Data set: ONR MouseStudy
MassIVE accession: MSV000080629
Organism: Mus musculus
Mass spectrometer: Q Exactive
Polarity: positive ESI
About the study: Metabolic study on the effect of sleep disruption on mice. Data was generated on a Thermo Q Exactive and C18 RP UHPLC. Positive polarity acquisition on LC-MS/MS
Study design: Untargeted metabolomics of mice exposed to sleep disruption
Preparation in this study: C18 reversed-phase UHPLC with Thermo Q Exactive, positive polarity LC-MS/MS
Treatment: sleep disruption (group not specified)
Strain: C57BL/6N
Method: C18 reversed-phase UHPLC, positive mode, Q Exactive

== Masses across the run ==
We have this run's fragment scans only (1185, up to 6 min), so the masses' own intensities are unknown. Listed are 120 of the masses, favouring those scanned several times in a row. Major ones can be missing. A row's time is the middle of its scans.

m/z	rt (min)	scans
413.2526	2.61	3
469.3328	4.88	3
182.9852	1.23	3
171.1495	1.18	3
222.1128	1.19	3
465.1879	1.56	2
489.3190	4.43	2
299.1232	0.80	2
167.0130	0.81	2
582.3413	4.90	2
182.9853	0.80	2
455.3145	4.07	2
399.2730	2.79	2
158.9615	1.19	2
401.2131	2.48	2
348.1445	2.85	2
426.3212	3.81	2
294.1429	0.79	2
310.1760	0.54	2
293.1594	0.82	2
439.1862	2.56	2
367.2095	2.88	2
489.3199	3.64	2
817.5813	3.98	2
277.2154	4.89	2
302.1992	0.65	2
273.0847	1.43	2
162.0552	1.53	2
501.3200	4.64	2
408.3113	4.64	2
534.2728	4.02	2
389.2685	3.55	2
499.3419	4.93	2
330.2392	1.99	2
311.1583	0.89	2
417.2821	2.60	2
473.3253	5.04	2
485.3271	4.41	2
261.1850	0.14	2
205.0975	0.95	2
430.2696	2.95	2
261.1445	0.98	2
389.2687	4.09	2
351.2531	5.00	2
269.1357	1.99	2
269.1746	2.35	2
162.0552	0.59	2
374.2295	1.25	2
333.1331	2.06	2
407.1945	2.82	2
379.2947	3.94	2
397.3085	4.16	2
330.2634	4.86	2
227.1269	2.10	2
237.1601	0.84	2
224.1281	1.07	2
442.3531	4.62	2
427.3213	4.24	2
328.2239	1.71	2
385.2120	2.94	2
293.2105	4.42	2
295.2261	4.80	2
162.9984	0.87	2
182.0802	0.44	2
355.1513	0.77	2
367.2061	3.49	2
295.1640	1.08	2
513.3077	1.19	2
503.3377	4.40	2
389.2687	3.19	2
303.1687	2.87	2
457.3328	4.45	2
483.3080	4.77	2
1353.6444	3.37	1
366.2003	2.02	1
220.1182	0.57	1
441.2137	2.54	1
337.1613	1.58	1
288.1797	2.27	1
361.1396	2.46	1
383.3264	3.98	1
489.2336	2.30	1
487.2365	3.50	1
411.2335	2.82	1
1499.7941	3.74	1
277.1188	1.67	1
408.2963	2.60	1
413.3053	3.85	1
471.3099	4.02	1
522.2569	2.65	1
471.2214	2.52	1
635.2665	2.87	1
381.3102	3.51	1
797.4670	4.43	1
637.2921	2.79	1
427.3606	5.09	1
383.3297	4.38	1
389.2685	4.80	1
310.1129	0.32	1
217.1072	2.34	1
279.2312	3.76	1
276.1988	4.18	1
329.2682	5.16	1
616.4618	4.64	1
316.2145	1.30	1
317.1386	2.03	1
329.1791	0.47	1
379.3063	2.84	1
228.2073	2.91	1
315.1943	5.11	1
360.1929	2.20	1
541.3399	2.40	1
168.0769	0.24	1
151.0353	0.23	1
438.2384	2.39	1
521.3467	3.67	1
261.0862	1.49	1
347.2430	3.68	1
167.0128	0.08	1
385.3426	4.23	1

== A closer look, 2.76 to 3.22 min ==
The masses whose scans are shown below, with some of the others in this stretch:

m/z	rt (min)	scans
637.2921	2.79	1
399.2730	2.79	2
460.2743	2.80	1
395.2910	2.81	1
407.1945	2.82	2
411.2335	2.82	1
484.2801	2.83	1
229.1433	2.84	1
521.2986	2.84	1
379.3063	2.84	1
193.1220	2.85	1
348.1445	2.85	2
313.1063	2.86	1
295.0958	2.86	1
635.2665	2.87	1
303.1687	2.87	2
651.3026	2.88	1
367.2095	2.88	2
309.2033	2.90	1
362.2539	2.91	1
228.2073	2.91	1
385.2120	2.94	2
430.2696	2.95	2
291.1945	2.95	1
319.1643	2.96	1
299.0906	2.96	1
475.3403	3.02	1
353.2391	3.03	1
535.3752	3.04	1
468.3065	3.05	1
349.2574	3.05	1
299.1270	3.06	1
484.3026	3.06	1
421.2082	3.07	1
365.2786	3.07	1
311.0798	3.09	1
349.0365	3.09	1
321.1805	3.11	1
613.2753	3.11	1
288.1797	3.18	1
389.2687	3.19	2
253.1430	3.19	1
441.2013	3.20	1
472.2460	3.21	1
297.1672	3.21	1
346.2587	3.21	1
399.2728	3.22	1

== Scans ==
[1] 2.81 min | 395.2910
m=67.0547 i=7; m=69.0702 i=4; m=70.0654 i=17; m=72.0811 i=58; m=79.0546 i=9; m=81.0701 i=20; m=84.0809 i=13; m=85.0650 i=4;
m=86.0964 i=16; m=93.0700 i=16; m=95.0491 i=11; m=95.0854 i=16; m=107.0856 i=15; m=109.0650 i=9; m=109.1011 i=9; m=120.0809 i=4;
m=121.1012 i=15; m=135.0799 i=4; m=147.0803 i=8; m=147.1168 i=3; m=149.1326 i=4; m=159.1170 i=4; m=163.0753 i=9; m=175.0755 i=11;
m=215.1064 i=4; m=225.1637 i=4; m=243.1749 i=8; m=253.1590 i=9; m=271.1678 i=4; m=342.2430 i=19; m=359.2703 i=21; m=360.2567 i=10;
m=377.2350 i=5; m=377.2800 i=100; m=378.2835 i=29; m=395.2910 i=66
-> Composition C22H39N2O4+; not identified further. (p = 1.00).
Annotated peaks: 67.0547 = C5H7+ | 70.0654 = C4H8N+ | 72.0811 = C4H10N+ | 79.0546 = C6H7+ | 81.0701 = C6H9+ | 84.0809 = C5H10N+ | 86.0964 = C5H12N+ | 93.0700 = C7H9+ | 95.0491 = C6H7O+ | 95.0854 = C7H11+ | 107.0856 = C8H11+ | 109.0650 = C7H9O+ | 109.1011 = C8H13+ | 120.0809 = C8H10N+ | 147.0803 = C10H11O+ | 163.0753 = C10H11O2+ | 175.0755 = C11H11O2+ | 342.2430 = C22H32NO2+ loss of 2 H2O + NH3 | 359.2703 = C22H35N2O2+ loss of 2 H2O | 377.2800 = C22H37N2O3+ loss of H2O | 395.2910 = C22H39N2O4+ precursor

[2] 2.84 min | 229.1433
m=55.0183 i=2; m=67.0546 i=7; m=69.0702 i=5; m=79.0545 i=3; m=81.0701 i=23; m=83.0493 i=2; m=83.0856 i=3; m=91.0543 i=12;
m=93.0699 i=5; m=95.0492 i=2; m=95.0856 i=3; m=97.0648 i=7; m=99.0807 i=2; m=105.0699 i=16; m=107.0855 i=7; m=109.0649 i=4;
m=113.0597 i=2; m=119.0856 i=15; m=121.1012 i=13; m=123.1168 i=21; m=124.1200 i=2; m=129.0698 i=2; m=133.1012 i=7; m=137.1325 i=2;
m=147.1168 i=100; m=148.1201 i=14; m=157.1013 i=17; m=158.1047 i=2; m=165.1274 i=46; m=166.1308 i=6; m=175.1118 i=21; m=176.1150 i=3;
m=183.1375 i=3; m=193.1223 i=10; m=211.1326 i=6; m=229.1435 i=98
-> [M+H]+ of C12H20O4. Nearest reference: FA 12:2;O2; the fit is partial. The places of the oxygens and of any double bond are not determined. Class: fatty acid.
Annotated peaks: 55.0183 = C3H3O+ | 67.0546 = C5H7+ | 69.0702 = C5H9+ | 79.0545 = C6H7+ | 81.0701 = C6H9+ | 83.0493 = C5H7O+ | 83.0856 = C6H11+ | 91.0543 = C7H7+ | 93.0699 = C7H9+ | 95.0492 = C6H7O+ | 95.0856 = C7H11+ | 97.0648 = C6H9O+ | 99.0807 = C6H11O+ | 105.0699 = C8H9+ | 107.0855 = C8H11+ | 109.0649 = C7H9O+ | 113.0597 = C6H9O2+ | 119.0856 = C9H11+ | 123.1168 = C9H15+ | 129.0698 = C10H9+ | 133.1012 = C10H13+ | 137.1325 = C10H17+ loss of C2H4O4 | 147.1168 = C11H15+ | 157.1013 = C12H13+ | 165.1274 = C11H17O+ loss of CH2O2 + H2O | 175.1118 = C12H15O+ loss of 3 H2O | 183.1375 = C11H19O2+ loss of CH2O2 | 193.1223 = C12H17O2+ loss of 2 H2O | 229.1435 = C12H21O4+ precursor

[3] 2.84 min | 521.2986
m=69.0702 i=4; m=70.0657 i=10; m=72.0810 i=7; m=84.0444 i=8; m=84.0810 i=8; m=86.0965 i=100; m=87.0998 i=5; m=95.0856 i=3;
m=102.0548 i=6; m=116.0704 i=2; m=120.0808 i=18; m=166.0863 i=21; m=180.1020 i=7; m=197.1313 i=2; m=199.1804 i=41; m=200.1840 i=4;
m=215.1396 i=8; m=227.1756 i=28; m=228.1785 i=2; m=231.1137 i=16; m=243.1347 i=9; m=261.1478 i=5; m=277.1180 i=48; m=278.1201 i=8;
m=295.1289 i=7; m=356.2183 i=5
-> Likely formula C26H40N4O7 ([M+H]+, ion C26H41N4O7+). (p = 0.99).
Chance of each structure for C26H40N4O7 [M+H]+: CCC(C)C(N)C(=O)NC(C(=O)NC(CCC(=O)O)C(=O)NC(Cc1ccccc1)C(=O)O)C(C)CC (in silico): 11% | CCC(C)C(N)C(=O)NC(CC(C)C)C(=O)NC(CCC(=O)O)C(=O)NC(Cc1ccccc1)C(=O)O (in silico): 4% | CCC(C)C(NC(=O)C(N)CC(C)C)C(=O)NC(CCC(=O)O)C(=O)NC(Cc1ccccc1)C(=O)O (in silico): 4% | something else: 81%
Annotated peaks: 69.0702 = C5H9+ | 70.0657 = C4H8N+ | 72.0810 = C4H10N+ | 84.0444 = C4H6NO+ | 84.0810 = C5H10N+ | 86.0965 = C5H12N+ | 102.0548 = C4H8NO2+ | 120.0808 = C8H10N+ | 166.0863 = C9H12NO2+ | 180.1020 = C10H14NO2+ | 199.1804 = C11H23N2O+ | 215.1396 = C10H19N2O3+ | 227.1756 = C12H23N2O2+ | 231.1137 = C13H15N2O2+ | 243.1347 = C11H19N2O4+ | 261.1478 = C16H21O3+ | 277.1180 = C14H17N2O4+ | 295.1289 = C14H19N2O5+ | 356.2183 = C17H30N3O5+

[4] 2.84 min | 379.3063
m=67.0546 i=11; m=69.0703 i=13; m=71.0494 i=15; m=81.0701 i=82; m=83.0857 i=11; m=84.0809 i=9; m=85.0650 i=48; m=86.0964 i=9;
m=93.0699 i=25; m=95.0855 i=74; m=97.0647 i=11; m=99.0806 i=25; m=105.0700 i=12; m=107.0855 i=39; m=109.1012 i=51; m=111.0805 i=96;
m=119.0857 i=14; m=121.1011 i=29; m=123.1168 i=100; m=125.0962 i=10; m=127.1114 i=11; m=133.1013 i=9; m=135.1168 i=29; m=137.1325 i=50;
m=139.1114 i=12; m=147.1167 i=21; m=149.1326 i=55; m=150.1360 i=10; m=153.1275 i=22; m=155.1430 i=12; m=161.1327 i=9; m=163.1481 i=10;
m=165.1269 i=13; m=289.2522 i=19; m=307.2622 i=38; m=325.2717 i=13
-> Likely formula C20H42O6 ([M+H]+, ion C20H43O6+). (p = 0.94).
Annotated peaks: 67.0546 = C5H7+ | 69.0703 = C5H9+ | 71.0494 = C4H7O+ | 81.0701 = C6H9+ | 83.0857 = C6H11+ | 85.0650 = C5H9O+ | 93.0699 = C7H9+ | 95.0855 = C7H11+ | 97.0647 = C6H9O+ | 99.0806 = C6H11O+ | 105.0700 = C8H9+ | 107.0855 = C8H11+ | 109.1012 = C8H13+ | 111.0805 = C7H11O+ | 119.0857 = C9H11+ | 123.1168 = C9H15+ | 125.0962 = C8H13O+ | 127.1114 = C8H15O+ | 133.1013 = C10H13+ | 135.1168 = C10H15+ | 137.1325 = C10H17+ | 139.1114 = C9H15O+ | 147.1167 = C11H15+ | 149.1326 = C11H17+ | 153.1275 = C10H17O+ | 155.1430 = C10H19O+ | 161.1327 = C12H17+ | 163.1481 = C12H19+ | 165.1269 = C11H17O+ | 289.2522 = C20H33O+ | 307.2622 = C20H35O2+ | 325.2717 = C20H37O3+ loss of 3 H2O

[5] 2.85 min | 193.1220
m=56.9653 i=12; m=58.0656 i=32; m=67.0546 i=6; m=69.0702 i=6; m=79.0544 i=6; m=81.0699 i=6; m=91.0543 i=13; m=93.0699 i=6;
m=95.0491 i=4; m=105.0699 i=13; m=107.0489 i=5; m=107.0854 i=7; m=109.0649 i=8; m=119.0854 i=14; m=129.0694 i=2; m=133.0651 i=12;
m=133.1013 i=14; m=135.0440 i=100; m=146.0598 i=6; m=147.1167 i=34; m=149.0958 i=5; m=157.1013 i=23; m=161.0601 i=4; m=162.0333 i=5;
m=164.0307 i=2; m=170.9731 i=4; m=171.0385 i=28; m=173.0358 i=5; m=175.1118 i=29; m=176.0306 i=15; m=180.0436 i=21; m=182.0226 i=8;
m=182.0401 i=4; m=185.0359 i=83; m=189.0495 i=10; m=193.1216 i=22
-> Composition C12H17O2+; not identified further. (p = 1.00).
Annotated peaks: 67.0546 = C5H7+ | 69.0702 = C5H9+ | 79.0544 = C6H7+ | 81.0699 = C6H9+ | 91.0543 = C7H7+ | 93.0699 = C7H9+ | 95.0491 = C6H7O+ loss of C6H10O | 105.0699 = C8H9+ loss of C4H8O2 | 107.0489 = C7H7O+ loss of C5H10O | 107.0854 = C8H11+ loss of C4H6O2 | 109.0649 = C7H9O+ loss of C5H8O | 119.0854 = C9H11+ loss of C3H6O2 | 133.0651 = C9H9O+ loss of C3H8O | 133.1013 = C10H13+ loss of C2H4O2 | 135.0440 = C8H7O2+ loss of C4H10 | 147.1167 = C11H15+ loss of CH2O2 | 149.0958 = C10H13O+ loss of C2H4O | 157.1013 = C12H13+ loss of 2 H2O | 175.1118 = C12H15O+ loss of H2O | 193.1216 = C12H17O2+ precursor

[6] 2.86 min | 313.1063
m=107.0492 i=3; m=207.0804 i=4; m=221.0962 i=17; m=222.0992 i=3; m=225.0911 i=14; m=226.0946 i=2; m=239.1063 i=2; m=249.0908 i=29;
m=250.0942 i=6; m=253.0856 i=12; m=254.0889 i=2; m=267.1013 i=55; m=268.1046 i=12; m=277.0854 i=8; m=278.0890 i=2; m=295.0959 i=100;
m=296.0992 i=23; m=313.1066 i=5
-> Likely formula C18H16O5 ([M+H]+, ion C18H17O5+). (p = 0.90).
Annotated peaks: 221.0962 = C16H13O+ loss of C2H4O4 | 225.0911 = C15H13O2+ loss of C3H4O3 | 249.0908 = C17H13O2+ loss of CH2O2 + H2O | 253.0856 = C16H13O3+ loss of C2H4O2 | 267.1013 = C17H15O3+ loss of CH2O2 | 277.0854 = C18H13O3+ loss of 2 H2O | 295.0959 = C18H15O4+ loss of H2O | 313.1066 = C18H17O5+ precursor

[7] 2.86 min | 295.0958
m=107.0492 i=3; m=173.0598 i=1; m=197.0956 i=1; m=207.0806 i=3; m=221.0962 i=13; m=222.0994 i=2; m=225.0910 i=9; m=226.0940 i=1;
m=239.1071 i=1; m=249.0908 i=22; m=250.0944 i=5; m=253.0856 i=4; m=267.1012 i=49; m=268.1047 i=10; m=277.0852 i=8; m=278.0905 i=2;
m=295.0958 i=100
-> Appears at about the same time as scan 6, and together they fit one molecule, C18H16O5, as [M+H]+ there and [M+H-H2O]+ here. The ion is then C18H15O4+.
Annotated peaks: 107.0492 = C7H7O+ | 207.0806 = C15H11O+ loss of C3H4O3 | 221.0962 = C16H13O+ loss of C2H2O3 | 225.0910 = C15H13O2+ loss of C3H2O2 | 249.0908 = C17H13O2+ loss of CH2O2 | 253.0856 = C16H13O3+ loss of C2H2O | 267.1012 = C17H15O3+ loss of CO | 277.0852 = C18H13O3+ loss of H2O | 295.0958 = C18H15O4+ precursor

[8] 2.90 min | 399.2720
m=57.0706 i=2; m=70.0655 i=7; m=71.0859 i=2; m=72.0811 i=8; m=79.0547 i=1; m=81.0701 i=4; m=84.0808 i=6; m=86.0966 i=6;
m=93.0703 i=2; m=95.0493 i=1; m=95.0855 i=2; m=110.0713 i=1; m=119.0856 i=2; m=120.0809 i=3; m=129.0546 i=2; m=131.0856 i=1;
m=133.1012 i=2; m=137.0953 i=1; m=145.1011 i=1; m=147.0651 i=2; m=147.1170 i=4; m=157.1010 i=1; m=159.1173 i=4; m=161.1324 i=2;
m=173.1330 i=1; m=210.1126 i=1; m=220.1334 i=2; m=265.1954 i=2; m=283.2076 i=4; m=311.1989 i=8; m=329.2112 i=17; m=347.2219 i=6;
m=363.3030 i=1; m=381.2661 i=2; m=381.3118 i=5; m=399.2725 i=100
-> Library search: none. No confident formula. By mass alone: 173.1330 C13H17+, 161.1324 C12H17+, 159.1173 C12H15+, 157.1010 C12H13+, 147.1170 C11H15+, 145.1011 C11H13+, 133.1012 C10H13+, 131.0856 C10H11+, 120.0809 C8H10N+, 119.0856 C9H11+, 95.0855 C7H11+, 93.0703 C7H9+, 86.0966 C5H12N+, 84.0808 C5H10N+, 81.0701 C6H9+, 79.0547 C6H7+, 72.0811 C4H10N+, 71.0859 C5H11+, 70.0655 C4H8N+, 57.0706 C4H9+. Often a marker: 120.0809 (phenylalanine immonium), 86.0966 (leucine or isoleucine immonium), 84.0808 (lysine or pipecolate immonium); isomers are possible.

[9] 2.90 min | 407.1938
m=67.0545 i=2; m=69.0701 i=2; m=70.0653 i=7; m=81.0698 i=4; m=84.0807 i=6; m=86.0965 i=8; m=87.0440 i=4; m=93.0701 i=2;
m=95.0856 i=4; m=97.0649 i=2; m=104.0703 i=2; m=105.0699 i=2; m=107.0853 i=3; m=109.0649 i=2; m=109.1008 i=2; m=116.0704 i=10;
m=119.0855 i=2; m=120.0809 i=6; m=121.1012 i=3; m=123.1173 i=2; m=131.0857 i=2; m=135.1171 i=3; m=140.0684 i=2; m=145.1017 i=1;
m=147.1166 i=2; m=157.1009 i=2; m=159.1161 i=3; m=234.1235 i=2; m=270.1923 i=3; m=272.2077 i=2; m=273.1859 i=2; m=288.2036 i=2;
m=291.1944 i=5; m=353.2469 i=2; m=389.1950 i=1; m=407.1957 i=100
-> Likely formula C22H28N2O4 ([M+Na]+, ion C22H28N2NaO4+). This ion alone may not settle the call. (p = 0.74).
Annotated peaks: 67.0545 = C5H7+ | 69.0701 = C5H9+ | 70.0653 = C4H8N+ | 81.0698 = C6H9+ | 84.0807 = C5H10N+ | 86.0965 = C5H12N+ | 87.0440 = C4H7O2+ | 93.0701 = C7H9+ | 95.0856 = C7H11+ | 97.0649 = C6H9O+ | 104.0703 = C4H10NO2+ | 105.0699 = C8H9+ | 107.0853 = C8H11+ | 109.0649 = C7H9O+ | 109.1008 = C8H13+ | 116.0704 = C5H10NO2+ | 119.0855 = C9H11+ | 120.0809 = C8H10N+ | 123.1173 = C9H15+ | 131.0857 = C10H11+ | 135.1171 = C10H15+ | 140.0684 = C5H11NNaO2+ | 145.1017 = C11H13+ | 147.1166 = C11H15+ | 157.1009 = C12H13+ | 159.1161 = C12H15+ | 273.1859 = C18H25O2+ | 407.1957 = C22H28N2NaO4+ precursor

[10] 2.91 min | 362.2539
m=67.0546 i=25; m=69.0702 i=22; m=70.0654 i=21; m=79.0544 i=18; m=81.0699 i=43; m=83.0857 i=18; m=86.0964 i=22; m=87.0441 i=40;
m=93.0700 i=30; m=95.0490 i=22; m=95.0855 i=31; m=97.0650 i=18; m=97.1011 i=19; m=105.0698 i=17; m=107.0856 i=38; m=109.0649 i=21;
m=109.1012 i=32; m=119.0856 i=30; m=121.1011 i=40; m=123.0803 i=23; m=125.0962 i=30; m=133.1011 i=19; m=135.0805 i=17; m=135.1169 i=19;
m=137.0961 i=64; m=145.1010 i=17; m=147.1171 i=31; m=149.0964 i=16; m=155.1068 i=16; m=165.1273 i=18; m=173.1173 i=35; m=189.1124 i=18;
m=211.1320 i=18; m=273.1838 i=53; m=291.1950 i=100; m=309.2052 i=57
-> Composition C18H36NO6+; not identified further. (p = 1.00).
Annotated peaks: 67.0546 = C5H7+ | 69.0702 = C5H9+ | 79.0544 = C6H7+ | 81.0699 = C6H9+ | 83.0857 = C6H11+ | 87.0441 = C4H7O2+ | 93.0700 = C7H9+ | 95.0490 = C6H7O+ | 95.0855 = C7H11+ | 97.0650 = C6H9O+ | 97.1011 = C7H13+ | 105.0698 = C8H9+ | 107.0856 = C8H11+ | 109.0649 = C7H9O+ | 109.1012 = C8H13+ | 119.0856 = C9H11+ | 123.0803 = C8H11O+ | 125.0962 = C8H13O+ | 133.1011 = C10H13+ | 135.0805 = C9H11O+ | 135.1169 = C10H15+ | 137.0961 = C9H13O+ | 145.1010 = C11H13+ | 147.1171 = C11H15+ | 149.0964 = C10H13O+ | 155.1068 = C9H15O2+ | 165.1273 = C11H17O+ | 173.1173 = C9H17O3+ | 189.1124 = C9H17O4+ | 273.1838 = C18H25O2+ | 291.1950 = C18H27O3+ | 309.2052 = C18H29O4+ loss of 2 H2O + NH3

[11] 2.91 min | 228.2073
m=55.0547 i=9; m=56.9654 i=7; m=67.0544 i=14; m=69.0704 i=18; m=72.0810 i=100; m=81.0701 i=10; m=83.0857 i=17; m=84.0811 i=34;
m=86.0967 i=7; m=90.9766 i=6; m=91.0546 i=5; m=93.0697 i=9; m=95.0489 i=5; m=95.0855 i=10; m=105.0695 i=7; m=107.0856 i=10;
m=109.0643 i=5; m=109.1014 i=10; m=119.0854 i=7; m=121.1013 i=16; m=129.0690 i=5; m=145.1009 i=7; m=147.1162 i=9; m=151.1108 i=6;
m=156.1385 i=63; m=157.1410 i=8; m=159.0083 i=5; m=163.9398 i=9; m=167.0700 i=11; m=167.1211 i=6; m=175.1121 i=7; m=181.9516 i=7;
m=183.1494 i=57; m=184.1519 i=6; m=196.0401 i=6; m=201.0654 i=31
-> Composition C12H26N3O+; not identified further. This scan alone may not settle the call. (p = 0.93).
Annotated peaks: 55.0547 = C4H7+ | 67.0544 = C5H7+ | 69.0704 = C5H9+ | 72.0810 = C4H10N+ | 81.0701 = C6H9+ | 83.0857 = C6H11+ | 84.0811 = C5H10N+ | 86.0967 = C5H12N+ | 91.0546 = C7H7+ | 93.0697 = C7H9+ | 95.0489 = C6H7O+ | 95.0855 = C7H11+ | 105.0695 = C8H9+ | 107.0856 = C8H11+ | 109.0643 = C7H9O+ | 109.1014 = C8H13+ | 119.0854 = C9H11+ | 156.1385 = C9H18NO+ loss of C3H8N2 | 183.1494 = C10H19N2O+ loss of C2H7N

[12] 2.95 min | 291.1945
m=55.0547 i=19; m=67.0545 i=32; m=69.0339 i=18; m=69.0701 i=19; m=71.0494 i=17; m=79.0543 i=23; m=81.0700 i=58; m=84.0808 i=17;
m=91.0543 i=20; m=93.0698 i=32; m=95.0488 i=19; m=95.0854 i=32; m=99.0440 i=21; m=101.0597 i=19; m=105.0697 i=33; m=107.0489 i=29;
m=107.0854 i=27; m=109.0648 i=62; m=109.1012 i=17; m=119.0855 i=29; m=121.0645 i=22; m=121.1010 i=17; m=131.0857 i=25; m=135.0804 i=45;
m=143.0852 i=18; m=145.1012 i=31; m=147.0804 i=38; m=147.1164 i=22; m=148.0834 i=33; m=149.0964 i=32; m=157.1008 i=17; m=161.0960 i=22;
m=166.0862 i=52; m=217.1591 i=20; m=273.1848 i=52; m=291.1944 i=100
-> Precursor ion composition C18H27O3+; no structure assigned.
Annotated peaks: 55.0547 = C4H7+ | 67.0545 = C5H7+ | 69.0339 = C4H5O+ | 69.0701 = C5H9+ | 71.0494 = C4H7O+ | 79.0543 = C6H7+ | 81.0700 = C6H9+ | 91.0543 = C7H7+ | 93.0698 = C7H9+ | 95.0488 = C6H7O+ | 95.0854 = C7H11+ | 99.0440 = C5H7O2+ | 101.0597 = C5H9O2+ | 105.0697 = C8H9+ | 107.0489 = C7H7O+ | 107.0854 = C8H11+ | 109.0648 = C7H9O+ | 109.1012 = C8H13+ | 119.0855 = C9H11+ | 121.0645 = C8H9O+ | 131.0857 = C10H11+ | 135.0804 = C9H11O+ | 143.0852 = C11H11+ | 145.1012 = C11H13+ | 147.0804 = C10H11O+ | 147.1164 = C11H15+ | 149.0964 = C10H13O+ | 157.1008 = C12H13+ | 161.0960 = C11H13O+ | 217.1591 = C15H21O+ loss of C3H6O2 | 273.1848 = C18H25O2+ loss of H2O | 291.1944 = C18H27O3+ precursor

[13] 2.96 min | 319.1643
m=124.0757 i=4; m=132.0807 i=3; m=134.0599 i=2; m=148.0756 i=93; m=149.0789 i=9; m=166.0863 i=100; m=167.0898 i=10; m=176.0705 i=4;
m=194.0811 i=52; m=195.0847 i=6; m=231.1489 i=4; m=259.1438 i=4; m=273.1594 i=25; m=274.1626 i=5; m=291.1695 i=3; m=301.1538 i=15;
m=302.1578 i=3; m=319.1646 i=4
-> Likely formula C17H22N2O4 ([M+H]+, ion C17H23N2O4+). (p = 0.96).
Annotated peaks: 124.0757 = C7H10NO+ | 148.0756 = C9H10NO+ | 166.0863 = C9H12NO2+ | 176.0705 = C10H10NO2+ | 194.0811 = C10H12NO3+ | 231.1489 = C14H19N2O+ loss of C3H4O3 | 273.1594 = C16H21N2O2+ loss of CH2O2 | 301.1538 = C17H21N2O3+ loss of H2O | 319.1646 = C17H23N2O4+ precursor

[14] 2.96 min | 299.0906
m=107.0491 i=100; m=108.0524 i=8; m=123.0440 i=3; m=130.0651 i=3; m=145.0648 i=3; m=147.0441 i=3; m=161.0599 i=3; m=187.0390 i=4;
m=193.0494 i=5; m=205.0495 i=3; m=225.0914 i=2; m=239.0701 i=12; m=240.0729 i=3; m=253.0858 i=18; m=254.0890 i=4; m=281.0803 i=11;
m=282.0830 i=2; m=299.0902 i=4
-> Composition C17H15O5+; not identified further. (p = 1.00).
Annotated peaks: 107.0491 = C7H7O+ | 187.0390 = C11H7O3+ | 193.0494 = C10H9O4+ | 239.0701 = C15H11O3+ loss of C2H4O2 | 253.0858 = C16H13O3+ loss of CH2O2 | 281.0803 = C17H13O4+ loss of H2O | 299.0902 = C17H15O5+ precursor

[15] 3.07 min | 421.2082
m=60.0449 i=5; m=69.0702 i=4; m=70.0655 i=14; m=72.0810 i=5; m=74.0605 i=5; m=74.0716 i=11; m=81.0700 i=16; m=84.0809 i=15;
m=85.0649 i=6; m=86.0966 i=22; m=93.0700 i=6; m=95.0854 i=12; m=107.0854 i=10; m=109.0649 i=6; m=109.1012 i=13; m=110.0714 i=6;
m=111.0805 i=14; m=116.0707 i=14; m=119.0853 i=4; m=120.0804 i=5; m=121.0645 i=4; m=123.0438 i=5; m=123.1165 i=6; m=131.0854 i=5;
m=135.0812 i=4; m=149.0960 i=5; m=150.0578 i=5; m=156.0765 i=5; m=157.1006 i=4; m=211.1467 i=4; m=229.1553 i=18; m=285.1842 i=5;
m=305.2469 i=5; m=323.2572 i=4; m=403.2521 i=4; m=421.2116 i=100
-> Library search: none. Tentative formulas, best first: C20H29N4O6+, score 0.15. By mass alone: 157.1006 C12H13+, 135.0812 C9H11O+, 131.0854 C10H11+, 123.1165 C9H15+, 120.0804 C8H10N+, 119.0853 C9H11+, 116.0707 C5H10NO2+, 109.1012 C8H13+, 107.0854 C8H11+, 95.0854 C7H11+, 93.0700 C7H9+, 86.0966 C5H12N+, 84.0809 C5H10N+, 81.0700 C6H9+, 74.0716 C2H8N3+, 74.0605 C3H8NO+, 72.0810 C4H10N+, 70.0655 C4H8N+, 69.0702 C5H9+, 60.0449 C2H6NO+. Often a marker: 120.0804 (phenylalanine immonium), 86.0966 (leucine or isoleucine immonium), 84.0809 (lysine or pipecolate immonium); isomers are possible.

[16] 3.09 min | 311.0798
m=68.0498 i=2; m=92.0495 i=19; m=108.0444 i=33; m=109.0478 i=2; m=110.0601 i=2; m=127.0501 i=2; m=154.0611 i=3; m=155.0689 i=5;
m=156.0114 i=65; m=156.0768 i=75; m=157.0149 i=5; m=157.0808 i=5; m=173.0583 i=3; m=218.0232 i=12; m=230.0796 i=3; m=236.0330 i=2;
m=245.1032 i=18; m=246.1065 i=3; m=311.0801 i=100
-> [M+H]+, C12H14N4O4S, COc1cc(NS(=O)(=O)c2ccc(N)cc2)nc(OC)n1, Sulfadimethoxine [level 2] Could also be Sulfadoxine (COc1ncnc(NS(=O)(=O)c2ccc(N)cc2)c1OC). (Benzenoids > Benzene and substituted derivatives).
Annotated peaks: 92.0495 = C6H6N+ | 108.0444 = C6H6NO+ | 110.0601 = C6H8NO+ | 127.0501 = C5H7N2O2+ | 154.0611 = C6H8N3O2+ | 156.0114 = C6H6NO2S+ | 156.0768 = C6H10N3O2+ | 218.0232 = C6H8N3O4S+ loss of C6H7N | 245.1032 = C12H13N4O2+ loss of H2O2S | 311.0801 = C12H15N4O4S+ precursor

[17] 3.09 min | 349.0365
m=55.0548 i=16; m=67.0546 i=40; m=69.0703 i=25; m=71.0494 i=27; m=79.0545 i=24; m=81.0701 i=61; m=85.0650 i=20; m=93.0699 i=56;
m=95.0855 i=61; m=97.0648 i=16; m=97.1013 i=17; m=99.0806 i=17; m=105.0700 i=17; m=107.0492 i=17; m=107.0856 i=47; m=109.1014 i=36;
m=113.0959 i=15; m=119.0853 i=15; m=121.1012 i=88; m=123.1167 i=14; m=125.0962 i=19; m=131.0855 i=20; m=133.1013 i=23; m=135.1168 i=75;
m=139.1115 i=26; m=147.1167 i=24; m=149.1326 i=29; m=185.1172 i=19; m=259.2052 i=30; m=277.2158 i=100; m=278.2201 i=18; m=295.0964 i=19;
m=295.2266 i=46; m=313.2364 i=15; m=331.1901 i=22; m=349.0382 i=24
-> Elutes with scan 16, and the two masses fit one molecule, C12H14N4O4S, as [M+H]+ there and [M+K]+ here. The ion is then C12H14KN4O4S+.
Annotated peaks: 55.0548 = C4H7+ | 67.0546 = C5H7+ | 69.0703 = C5H9+ | 71.0494 = C4H7O+ | 79.0545 = C6H7+ | 81.0701 = C6H9+ | 85.0650 = C5H9O+ | 93.0699 = C7H9+ | 95.0855 = C7H11+ | 97.0648 = C6H9O+ | 99.0806 = C6H11O+ | 105.0700 = C8H9+ | 107.0492 = C7H7O+ | 107.0856 = C8H11+ | 109.1014 = C8H13+ | 119.0853 = C9H11+ | 125.0962 = C8H13O+ | 131.0855 = C10H11+ | 133.1013 = C10H13+ | 349.0382 = C12H14KN4O4S+ precursor

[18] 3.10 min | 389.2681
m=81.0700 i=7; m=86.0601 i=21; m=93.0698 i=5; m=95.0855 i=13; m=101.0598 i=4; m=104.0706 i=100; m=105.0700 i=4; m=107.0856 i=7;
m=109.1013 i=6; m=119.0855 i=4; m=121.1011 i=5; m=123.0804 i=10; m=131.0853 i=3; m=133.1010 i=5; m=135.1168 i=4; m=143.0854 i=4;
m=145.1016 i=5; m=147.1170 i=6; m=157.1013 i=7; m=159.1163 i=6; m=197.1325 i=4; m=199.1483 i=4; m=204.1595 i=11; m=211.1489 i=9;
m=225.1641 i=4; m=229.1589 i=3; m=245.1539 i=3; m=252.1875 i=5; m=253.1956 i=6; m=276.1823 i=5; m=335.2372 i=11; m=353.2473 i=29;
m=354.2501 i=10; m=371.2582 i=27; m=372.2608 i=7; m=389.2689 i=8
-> Composition C24H37O4+; not identified further. Some main peaks are unassigned, so the spectrum may be mixed.

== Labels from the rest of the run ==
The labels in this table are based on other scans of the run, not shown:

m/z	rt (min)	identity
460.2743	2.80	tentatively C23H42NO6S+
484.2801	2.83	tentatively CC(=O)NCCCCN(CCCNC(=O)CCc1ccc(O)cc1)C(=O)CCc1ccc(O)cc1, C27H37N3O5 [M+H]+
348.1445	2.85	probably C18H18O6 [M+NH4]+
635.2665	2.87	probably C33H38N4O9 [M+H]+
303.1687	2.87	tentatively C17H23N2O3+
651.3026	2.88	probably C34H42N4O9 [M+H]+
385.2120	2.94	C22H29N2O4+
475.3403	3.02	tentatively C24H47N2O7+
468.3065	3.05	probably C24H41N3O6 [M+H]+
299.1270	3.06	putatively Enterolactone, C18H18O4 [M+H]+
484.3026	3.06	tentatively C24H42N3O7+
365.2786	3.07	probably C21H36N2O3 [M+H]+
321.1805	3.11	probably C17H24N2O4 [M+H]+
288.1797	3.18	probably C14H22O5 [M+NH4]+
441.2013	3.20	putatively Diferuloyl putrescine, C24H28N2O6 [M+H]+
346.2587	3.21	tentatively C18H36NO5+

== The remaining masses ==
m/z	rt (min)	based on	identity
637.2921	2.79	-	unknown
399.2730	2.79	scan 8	unknown
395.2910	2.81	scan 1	C22H39N2O4+
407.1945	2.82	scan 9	probably C22H28N2O4 [M+Na]+
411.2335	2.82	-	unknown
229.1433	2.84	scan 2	tentatively FA 12:2;O2 or an isomer, C12H20O4 [M+H]+
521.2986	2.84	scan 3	probably C26H40N4O7 [M+H]+
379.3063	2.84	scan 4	probably C20H42O6 [M+H]+
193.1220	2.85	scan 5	C12H17O2+
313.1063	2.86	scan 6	probably C18H16O5 [M+H]+
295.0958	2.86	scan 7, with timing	probably [M+H-H2O]+ of the molecule that gives 313.1063 (C18H16O5)
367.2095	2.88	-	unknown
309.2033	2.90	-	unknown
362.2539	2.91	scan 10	C18H36NO6+
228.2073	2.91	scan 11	probably C12H26N3O+
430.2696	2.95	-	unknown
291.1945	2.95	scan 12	C18H27O3+
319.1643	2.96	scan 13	probably C17H22N2O4 [M+H]+
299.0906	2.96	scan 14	C17H15O5+
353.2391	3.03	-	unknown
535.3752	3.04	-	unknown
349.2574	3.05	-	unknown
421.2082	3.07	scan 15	unknown
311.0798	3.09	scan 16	putatively Sulfadimethoxine or an isomer, C12H14N4O4S [M+H]+, often an added standard
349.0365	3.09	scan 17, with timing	probably [M+K]+ of the molecule that gives 311.0798 (putatively Sulfadimethoxine or an isomer), often an added standard
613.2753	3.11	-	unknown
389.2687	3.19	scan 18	probably C24H37O4+ (the spectrum may be mixed)
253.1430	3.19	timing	probably [M+H-H2O]+ of the molecule that gives 288.1797 (C14H22O5)
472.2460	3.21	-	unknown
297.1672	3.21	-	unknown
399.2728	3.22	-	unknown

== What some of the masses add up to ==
- At 2.86 min, 2 masses probably come from one molecule, C18H16O5: 313.1063 [M+H]+ and 295.0958 [M+H-H2O]+.
- At 3.09 min, 2 masses probably come from one molecule, putatively Sulfadimethoxine or an isomer (C12H14N4O4S), often an added standard: 311.0798 [M+H]+ and 349.0365 [M+K]+.
- At 3.18 min, 2 masses probably come from one molecule, C14H22O5: 288.1797 [M+NH4]+ and 253.1430 [M+H-H2O]+.